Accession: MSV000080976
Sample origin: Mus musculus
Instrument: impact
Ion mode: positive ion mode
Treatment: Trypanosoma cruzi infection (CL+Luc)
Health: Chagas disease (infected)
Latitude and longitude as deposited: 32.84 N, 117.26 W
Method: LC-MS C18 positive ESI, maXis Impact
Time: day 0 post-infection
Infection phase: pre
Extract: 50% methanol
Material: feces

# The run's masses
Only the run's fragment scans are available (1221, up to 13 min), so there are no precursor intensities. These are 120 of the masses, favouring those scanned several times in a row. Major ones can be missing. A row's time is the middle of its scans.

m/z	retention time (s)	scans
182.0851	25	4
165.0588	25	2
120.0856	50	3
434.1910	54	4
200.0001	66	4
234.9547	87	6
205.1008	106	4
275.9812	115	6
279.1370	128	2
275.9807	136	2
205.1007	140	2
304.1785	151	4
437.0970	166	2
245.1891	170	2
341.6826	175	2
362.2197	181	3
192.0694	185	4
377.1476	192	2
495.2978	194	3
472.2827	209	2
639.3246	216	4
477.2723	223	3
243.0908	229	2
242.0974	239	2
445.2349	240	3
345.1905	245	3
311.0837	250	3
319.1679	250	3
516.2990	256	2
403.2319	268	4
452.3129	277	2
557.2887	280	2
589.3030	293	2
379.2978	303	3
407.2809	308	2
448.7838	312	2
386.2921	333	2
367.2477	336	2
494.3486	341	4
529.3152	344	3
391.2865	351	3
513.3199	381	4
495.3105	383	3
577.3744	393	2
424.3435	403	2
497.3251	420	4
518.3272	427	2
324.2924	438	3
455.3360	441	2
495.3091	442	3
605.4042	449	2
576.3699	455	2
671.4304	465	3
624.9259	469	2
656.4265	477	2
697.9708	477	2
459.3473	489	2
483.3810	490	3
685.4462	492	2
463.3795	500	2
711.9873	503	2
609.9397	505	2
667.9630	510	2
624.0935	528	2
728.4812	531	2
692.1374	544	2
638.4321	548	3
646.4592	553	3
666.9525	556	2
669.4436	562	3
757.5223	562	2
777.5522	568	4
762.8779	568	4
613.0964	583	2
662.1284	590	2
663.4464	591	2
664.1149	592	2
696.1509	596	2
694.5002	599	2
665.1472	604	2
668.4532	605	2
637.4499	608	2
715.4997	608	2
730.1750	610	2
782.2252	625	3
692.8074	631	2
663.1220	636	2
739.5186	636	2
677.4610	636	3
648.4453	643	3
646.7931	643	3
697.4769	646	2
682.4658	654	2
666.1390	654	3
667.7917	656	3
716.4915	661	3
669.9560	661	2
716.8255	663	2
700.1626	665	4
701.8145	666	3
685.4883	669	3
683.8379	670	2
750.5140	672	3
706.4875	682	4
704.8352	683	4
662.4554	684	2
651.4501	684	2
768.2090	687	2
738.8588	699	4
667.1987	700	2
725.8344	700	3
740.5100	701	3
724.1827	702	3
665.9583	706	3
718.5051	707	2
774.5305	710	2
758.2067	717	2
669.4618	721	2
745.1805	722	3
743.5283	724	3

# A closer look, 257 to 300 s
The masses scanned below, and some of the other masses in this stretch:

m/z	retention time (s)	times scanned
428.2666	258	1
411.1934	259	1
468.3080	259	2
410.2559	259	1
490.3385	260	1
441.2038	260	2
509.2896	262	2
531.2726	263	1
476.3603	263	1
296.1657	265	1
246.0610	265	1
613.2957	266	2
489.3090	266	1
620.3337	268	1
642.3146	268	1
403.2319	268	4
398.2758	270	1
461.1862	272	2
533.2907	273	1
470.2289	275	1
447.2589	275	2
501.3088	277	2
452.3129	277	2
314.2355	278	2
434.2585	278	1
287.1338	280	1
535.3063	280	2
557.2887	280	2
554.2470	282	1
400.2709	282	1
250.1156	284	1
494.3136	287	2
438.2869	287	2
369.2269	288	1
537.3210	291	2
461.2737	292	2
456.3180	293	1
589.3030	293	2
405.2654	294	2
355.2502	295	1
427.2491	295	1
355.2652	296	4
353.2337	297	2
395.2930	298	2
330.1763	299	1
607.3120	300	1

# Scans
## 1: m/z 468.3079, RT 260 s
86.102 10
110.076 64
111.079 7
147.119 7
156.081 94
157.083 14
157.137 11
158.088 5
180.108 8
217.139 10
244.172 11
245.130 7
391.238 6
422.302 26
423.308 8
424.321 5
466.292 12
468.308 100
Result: C24H42N3O6+; most likely C24H41N3O6 as [M+H]+. No structure assigned. A better scan would help confirm this. Estimated probability 0.74.
Peaks: 156.081 = C11H10N+; 244.172 = C16H22NO+; 245.130 = C14H17N2O2+; 422.302 = C23H40N3O4+; 424.321 = C23H42N3O4+; 468.308 = C24H42N3O6+ (precursor)

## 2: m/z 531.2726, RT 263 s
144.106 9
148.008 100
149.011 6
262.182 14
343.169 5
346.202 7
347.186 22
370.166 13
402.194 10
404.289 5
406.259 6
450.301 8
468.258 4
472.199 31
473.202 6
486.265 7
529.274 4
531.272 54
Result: C23H44N2NaO8S+; most likely C23H44N2O8S as [M+Na]+. No structure assigned. Estimated probability 0.87.
Peaks: 148.008 = C4H6NO3S+; 262.182 = C16H24NO2+; 370.166 = C16H29NNaO5S+; 402.194 = C17H33NNaO6S+; 406.259 = C21H37NNaO5+; 468.258 = C22H39NNaO8+; 472.199 = C20H35NNaO8S+; 531.272 = C23H44N2NaO8S+ (precursor)
Structure candidates for C23H44N2O8S [M+Na]+, most likely first: C[N+](C)(C)CC(CC(=O)[O-])OC(=O)CCCCCCCCCCCCC(=O)NCCS(=O)(=O)O (in silico), p=0.20; other, p=0.80

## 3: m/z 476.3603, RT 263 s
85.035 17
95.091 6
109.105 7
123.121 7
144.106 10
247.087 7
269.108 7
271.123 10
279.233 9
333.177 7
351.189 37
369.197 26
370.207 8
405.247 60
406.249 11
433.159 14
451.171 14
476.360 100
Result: Best ion formula, uncertain: C25H50NO7+. Much of the strong signal is not assigned to this ion.

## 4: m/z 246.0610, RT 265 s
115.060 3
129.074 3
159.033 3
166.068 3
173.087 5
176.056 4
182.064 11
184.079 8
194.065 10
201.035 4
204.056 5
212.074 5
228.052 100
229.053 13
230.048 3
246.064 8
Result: Mass differences fit H2O to 228.052. Tentative formulas, best first: C9H12NO7+ 0.79. The first would be C9H11NO7 as [M+H]+. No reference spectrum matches.

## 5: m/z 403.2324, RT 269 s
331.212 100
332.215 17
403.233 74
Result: C18H36NaO8+; most likely C18H36O8 as [M+Na]+. No structure assigned. Estimated probability 0.85.

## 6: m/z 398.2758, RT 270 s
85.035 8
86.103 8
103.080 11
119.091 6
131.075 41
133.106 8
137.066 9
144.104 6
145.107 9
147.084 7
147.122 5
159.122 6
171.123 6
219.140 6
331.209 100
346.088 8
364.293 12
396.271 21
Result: Comes out with scan 5, and together they fit one molecule, C18H36O8, as [M+Na]+ there and [M+NH4]+ here. The ion is then C18H40NO8+.

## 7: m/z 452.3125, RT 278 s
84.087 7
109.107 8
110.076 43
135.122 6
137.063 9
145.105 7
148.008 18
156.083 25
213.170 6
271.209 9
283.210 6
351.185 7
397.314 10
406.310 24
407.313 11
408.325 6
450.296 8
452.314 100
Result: Best ion formula, uncertain: C24H42N3O5+. A better scan would help confirm this.

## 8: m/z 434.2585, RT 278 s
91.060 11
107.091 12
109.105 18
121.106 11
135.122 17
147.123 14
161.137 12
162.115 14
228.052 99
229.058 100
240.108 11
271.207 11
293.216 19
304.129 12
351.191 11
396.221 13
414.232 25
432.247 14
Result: Tentative formulas, best first: C21H40NO6S+ 0.26. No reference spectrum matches.

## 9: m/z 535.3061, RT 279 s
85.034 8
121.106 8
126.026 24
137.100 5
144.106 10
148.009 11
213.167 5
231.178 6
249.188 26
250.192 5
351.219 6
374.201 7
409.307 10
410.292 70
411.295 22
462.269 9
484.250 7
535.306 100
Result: Best ion formula, uncertain: C25H47N2O8S+. Estimated probability 0.64.
Peaks: 126.026 = C5H6N2S+•; 351.219 = C20H31O5+; 374.201 = C18H32NO5S+; 409.307 = C23H41N2O4+; 410.292 = C23H40NO5+; 484.250 = C25H40O7S+•; 535.306 = C25H47N2O8S+ (precursor)
Structure candidates for C25H46N2O8S [M+H]+, most likely first: C[N+](C)(C)CC(CC(=O)[O-])OC(=O)CCCCCCCC=CCCCCCC(=O)NCCS(=O)(=O)O (in silico), p=0.22; other, p=0.78

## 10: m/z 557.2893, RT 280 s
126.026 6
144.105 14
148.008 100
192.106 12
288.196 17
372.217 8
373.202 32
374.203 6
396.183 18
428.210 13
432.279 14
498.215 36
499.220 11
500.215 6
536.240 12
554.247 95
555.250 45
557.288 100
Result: C25H46N2NaO8S+; most likely C25H46N2O8S as [M+Na]+. No structure assigned. This ion alone may not settle the call. Estimated probability 0.74.
Peaks: 148.008 = C5H5N2NaS+•; 192.106 = C8H18NO2S+; 288.196 = C16H27NNaO2+; 396.183 = C18H31NNaO5S+; 428.210 = C19H35NNaO6S+; 498.215 = C22H37NNaO8S+; 557.288 = C25H46N2NaO8S+ (precursor)

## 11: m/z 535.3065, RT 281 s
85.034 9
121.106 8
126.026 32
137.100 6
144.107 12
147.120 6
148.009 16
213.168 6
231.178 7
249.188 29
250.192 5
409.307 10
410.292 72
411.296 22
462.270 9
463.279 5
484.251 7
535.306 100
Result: Appears at about the same time as scan 10, and the two masses fit one molecule, C25H46N2O8S, as [M+Na]+ there and [M+H]+ here. The ion is then C25H47N2O8S+.
Peaks: 213.168 = C13H25S+; 231.178 = C13H27OS+; 249.188 = C13H29O2S+; 409.307 = C23H41N2O4+; 410.292 = C23H40NO5+; 535.306 = C25H47N2O8S+ (precursor)
Structure candidates for C25H46N2O8S [M+H]+, most likely first: C[N+](C)(C)CC(CC(=O)[O-])OC(=O)CCCCCCCC=CCCCCCC(=O)NCCS(=O)(=O)O (in silico), p=0.22; other, p=0.78

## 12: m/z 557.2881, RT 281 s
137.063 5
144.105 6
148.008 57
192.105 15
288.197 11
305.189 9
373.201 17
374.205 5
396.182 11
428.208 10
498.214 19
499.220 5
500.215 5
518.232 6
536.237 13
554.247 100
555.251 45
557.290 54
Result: Best ion formula, uncertain: C25H46N2NaO8S+. This ion alone may not settle the call.

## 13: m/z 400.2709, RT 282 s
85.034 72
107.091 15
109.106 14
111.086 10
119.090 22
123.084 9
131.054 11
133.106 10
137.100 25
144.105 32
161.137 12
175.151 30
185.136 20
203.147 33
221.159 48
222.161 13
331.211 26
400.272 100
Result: Best ion formula, uncertain: C21H38NO6+. A better scan would help confirm this. Much of the strong signal is not assigned to this ion.

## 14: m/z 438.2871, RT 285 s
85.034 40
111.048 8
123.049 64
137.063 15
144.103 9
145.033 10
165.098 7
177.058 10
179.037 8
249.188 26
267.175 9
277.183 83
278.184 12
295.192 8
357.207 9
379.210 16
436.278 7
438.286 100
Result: Best ion formula, uncertain: C24H40NO6+. A better scan would help confirm this.

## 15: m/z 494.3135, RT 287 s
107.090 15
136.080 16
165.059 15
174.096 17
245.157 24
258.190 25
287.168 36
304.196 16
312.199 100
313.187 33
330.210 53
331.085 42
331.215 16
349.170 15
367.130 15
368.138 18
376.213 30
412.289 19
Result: Best ion formula, uncertain: C27H44NO7+. The call may need more than this one scan.

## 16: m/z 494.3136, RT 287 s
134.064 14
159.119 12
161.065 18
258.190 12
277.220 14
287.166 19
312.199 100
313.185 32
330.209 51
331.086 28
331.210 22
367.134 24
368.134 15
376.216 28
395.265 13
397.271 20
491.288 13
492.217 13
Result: Best ion formula, uncertain: C27H44NO7+. The call may need more than this one scan.

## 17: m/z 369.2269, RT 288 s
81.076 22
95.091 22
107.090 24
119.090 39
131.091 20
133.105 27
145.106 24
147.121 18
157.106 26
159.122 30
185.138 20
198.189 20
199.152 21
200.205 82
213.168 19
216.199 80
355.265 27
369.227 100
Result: Composition C18H34NaO6+; not identified further. This ion alone may not settle the call. Much of the strong signal is not assigned to this ion.

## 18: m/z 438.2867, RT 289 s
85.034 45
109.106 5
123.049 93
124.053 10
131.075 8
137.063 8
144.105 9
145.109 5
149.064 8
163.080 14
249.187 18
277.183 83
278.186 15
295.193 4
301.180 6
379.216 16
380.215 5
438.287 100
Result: Best ion formula, uncertain: C24H40NO6+. A better scan would help confirm this.

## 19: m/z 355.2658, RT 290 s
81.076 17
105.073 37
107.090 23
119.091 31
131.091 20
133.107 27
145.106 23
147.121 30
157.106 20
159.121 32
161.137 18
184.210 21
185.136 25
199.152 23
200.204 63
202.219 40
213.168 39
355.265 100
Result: Composition C24H35O2+; not identified further. A better scan would help confirm this. Much of the strong signal is not assigned to this ion.

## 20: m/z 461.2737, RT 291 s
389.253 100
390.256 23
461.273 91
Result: C21H42NaO9+; most likely C21H42O9 as [M+Na]+. No structure assigned. Estimated probability 0.78.
Peaks: 389.253 = C18H38NaO7+; 461.273 = C21H42NaO9+ (precursor)
Structure candidates for C21H42O9 [M+Na]+, most likely first: CC(O)COC(C)COC(C)COC(C)COC(C)COC(C)COCCC(=O)O, p=0.24; CC(O)COC(C)COC(C)COC(C)COC(C)COC(C)COC(C)C(=O)O (in silico), p=0.11; other, p=0.65

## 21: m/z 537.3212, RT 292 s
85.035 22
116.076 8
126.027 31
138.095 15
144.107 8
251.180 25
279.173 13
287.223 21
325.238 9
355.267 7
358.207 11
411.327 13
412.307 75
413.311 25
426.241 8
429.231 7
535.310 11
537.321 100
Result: C25H49N2O8S+; most likely C25H48N2O8S as [M+H]+. No structure assigned. Estimated probability 0.88. Class: Fatty Acyls. A better scan would help confirm this.
Peaks: 279.173 = C15H23N2O3+; 287.223 = C16H31O4+; 325.238 = C19H33O4+; 358.207 = C18H32NO4S+; 412.307 = C23H42NO5+; 537.321 = C25H49N2O8S+ (precursor)
Structure candidates for C25H48N2O8S [M+H]+, most likely first: C[N+](C)(C)CC(CC(=O)[O-])OC(=O)CCCCCCCCCCCCCCC(=O)NCCS(=O)(=O)O (in silico), p=0.18; other, p=0.82

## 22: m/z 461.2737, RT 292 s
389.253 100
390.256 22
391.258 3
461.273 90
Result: C21H42NaO9+; most likely C21H42O9 as [M+Na]+. No structure assigned. Estimated probability 0.78.
Peaks: 389.253 = C18H38NaO7+; 461.273 = C21H42NaO9+ (precursor)
Structure candidates for C21H42O9 [M+Na]+, most likely first: CC(O)COC(C)COC(C)COC(C)COC(C)COC(C)COCCC(=O)O, p=0.24; CC(O)COC(C)COC(C)COC(C)COC(C)COC(C)COC(C)C(=O)O (in silico), p=0.11; other, p=0.65

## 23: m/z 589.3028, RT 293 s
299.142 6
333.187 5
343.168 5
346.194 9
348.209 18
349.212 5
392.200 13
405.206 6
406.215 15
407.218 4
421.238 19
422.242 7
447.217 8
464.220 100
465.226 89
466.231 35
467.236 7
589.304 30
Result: C33H41N4O6+; most likely C33H40N4O6 as [M+H]+. No structure assigned. Estimated probability 0.87.
Peaks: 299.142 = C17H19N2O3+; 333.187 = C23H25O2+; 343.168 = C19H23N2O4+; 346.194 = C22H24N3O+; 348.209 = C22H26N3O+; 392.200 = C23H26N3O3+; 406.215 = C24H28N3O3+; 464.220 = C26H30N3O5+; 589.304 = C33H41N4O6+ (precursor)
Structure candidates for C33H40N4O6 [M+H]+, most likely first: CC=C1C(=CC2=NC(=Cc3[nH]c(CC4NC(=O)C(CC)=C4C)c(C)c3CCC(=O)O)C(CCC(=O)O)=C2C)NC(=O)C1C (in silico), p=0.13; other, p=0.87

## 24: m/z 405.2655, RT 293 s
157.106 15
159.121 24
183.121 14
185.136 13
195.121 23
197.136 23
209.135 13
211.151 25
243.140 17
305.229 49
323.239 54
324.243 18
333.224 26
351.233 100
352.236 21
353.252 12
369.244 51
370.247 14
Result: Composition C24H37O5+; not identified further. Estimated probability 0.98. Class: Steroids and steroid derivatives. A better scan would help confirm this.
Peaks: 243.140 = C16H19O2+; 305.229 = C23H29+; 323.239 = C23H31O+; 333.224 = C24H29O+; 351.233 = C24H31O2+; 369.244 = C24H33O3+

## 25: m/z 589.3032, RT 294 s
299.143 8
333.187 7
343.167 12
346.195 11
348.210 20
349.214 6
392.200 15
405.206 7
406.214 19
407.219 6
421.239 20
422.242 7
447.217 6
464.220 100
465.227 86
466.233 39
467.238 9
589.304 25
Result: C33H41N4O6+; most likely C33H40N4O6 as [M+H]+. No structure assigned. Estimated probability 0.87. Class: Tetrapyrroles and derivatives.
Peaks: 333.187 = C23H25O2+; 343.167 = C19H23N2O4+; 348.210 = C22H26N3O+; 392.200 = C23H26N3O3+; 405.206 = C21H29N2O6+; 406.214 = C24H28N3O3+; 421.239 = C27H33O4+; 464.220 = C26H30N3O5+; 465.227 = C26H31N3O5+•; 589.304 = C33H41N4O6+ (precursor)
Structure candidates for C33H40N4O6 [M+H]+, most likely first: CC=C1C(=CC2=NC(=Cc3[nH]c(CC4NC(=O)C(CC)=C4C)c(C)c3CCC(=O)O)C(CCC(=O)O)=C2C)NC(=O)C1C (in silico), p=0.13; other, p=0.87

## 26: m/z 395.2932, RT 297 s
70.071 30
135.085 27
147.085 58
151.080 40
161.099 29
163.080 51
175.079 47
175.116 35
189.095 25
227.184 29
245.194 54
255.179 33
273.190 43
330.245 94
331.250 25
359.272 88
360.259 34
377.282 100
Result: Best ion formula, uncertain: C22H39N2O4+. A better scan would help confirm this. Much of the strong signal is not assigned to this ion.

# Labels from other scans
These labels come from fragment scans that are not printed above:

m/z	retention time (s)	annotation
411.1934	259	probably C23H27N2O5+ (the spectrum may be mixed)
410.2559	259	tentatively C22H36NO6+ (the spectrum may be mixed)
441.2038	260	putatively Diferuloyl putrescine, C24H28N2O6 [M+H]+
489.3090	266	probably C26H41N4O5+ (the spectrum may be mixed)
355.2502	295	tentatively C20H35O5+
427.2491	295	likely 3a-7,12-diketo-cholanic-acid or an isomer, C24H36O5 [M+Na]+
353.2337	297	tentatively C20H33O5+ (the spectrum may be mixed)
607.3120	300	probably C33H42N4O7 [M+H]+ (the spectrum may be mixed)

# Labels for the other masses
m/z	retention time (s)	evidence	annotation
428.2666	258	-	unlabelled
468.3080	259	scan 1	probably C24H41N3O6 [M+H]+
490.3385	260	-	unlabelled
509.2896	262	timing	probably [M+H]+ of the molecule that gives 531.2726 (C23H44N2O8S)
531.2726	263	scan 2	probably C23H44N2O8S [M+Na]+
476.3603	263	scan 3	tentatively C25H50NO7+ (the spectrum may be mixed)
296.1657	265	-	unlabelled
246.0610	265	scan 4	unlabelled
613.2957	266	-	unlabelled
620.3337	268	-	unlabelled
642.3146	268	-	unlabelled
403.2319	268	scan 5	probably C18H36O8 [M+Na]+
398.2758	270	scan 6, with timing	probably [M+NH4]+ of the molecule that gives 403.2319 (C18H36O8)
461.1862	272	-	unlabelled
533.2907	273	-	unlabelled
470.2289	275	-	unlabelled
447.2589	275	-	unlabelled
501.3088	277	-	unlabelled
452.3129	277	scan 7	tentatively C24H42N3O5+
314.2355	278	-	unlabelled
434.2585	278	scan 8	unlabelled
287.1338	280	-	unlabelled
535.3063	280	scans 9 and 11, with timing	probably [M+H]+ of the molecule that gives 557.2887 (C25H46N2O8S)
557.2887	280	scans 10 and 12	probably C25H46N2O8S [M+Na]+
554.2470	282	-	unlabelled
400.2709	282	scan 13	tentatively C21H38NO6+ (the spectrum may be mixed)
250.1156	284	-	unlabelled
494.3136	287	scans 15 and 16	tentatively C27H44NO7+
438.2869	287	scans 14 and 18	tentatively C24H40NO6+
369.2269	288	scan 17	probably C18H34NaO6+ (the spectrum may be mixed)
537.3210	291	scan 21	probably C25H48N2O8S [M+H]+
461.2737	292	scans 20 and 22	probably C21H42O9 [M+Na]+
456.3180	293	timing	probably [M+NH4]+ of the molecule that gives 461.2737 (C21H42O9)
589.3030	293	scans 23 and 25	probably C33H40N4O6 [M+H]+
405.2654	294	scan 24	probably C24H37O5+
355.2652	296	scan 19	probably C24H35O2+ (the spectrum may be mixed)
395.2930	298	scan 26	tentatively C22H39N2O4+ (the spectrum may be mixed)
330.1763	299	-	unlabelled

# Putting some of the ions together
- At 263 s, 2 masses probably come from one molecule, C23H44N2O8S: 531.2726 [M+Na]+ and 509.2896 [M+H]+.
- At 268 s, 2 masses probably come from one molecule, C18H36O8: 403.2319 [M+Na]+ and 398.2758 [M+NH4]+.
- At 280 s, 2 masses probably come from one molecule, C25H46N2O8S: 557.2887 [M+Na]+ and 535.3063 [M+H]+.
- At 292 s, 2 masses probably come from one molecule, C21H42O9: 461.2737 [M+Na]+ and 456.3180 [M+NH4]+.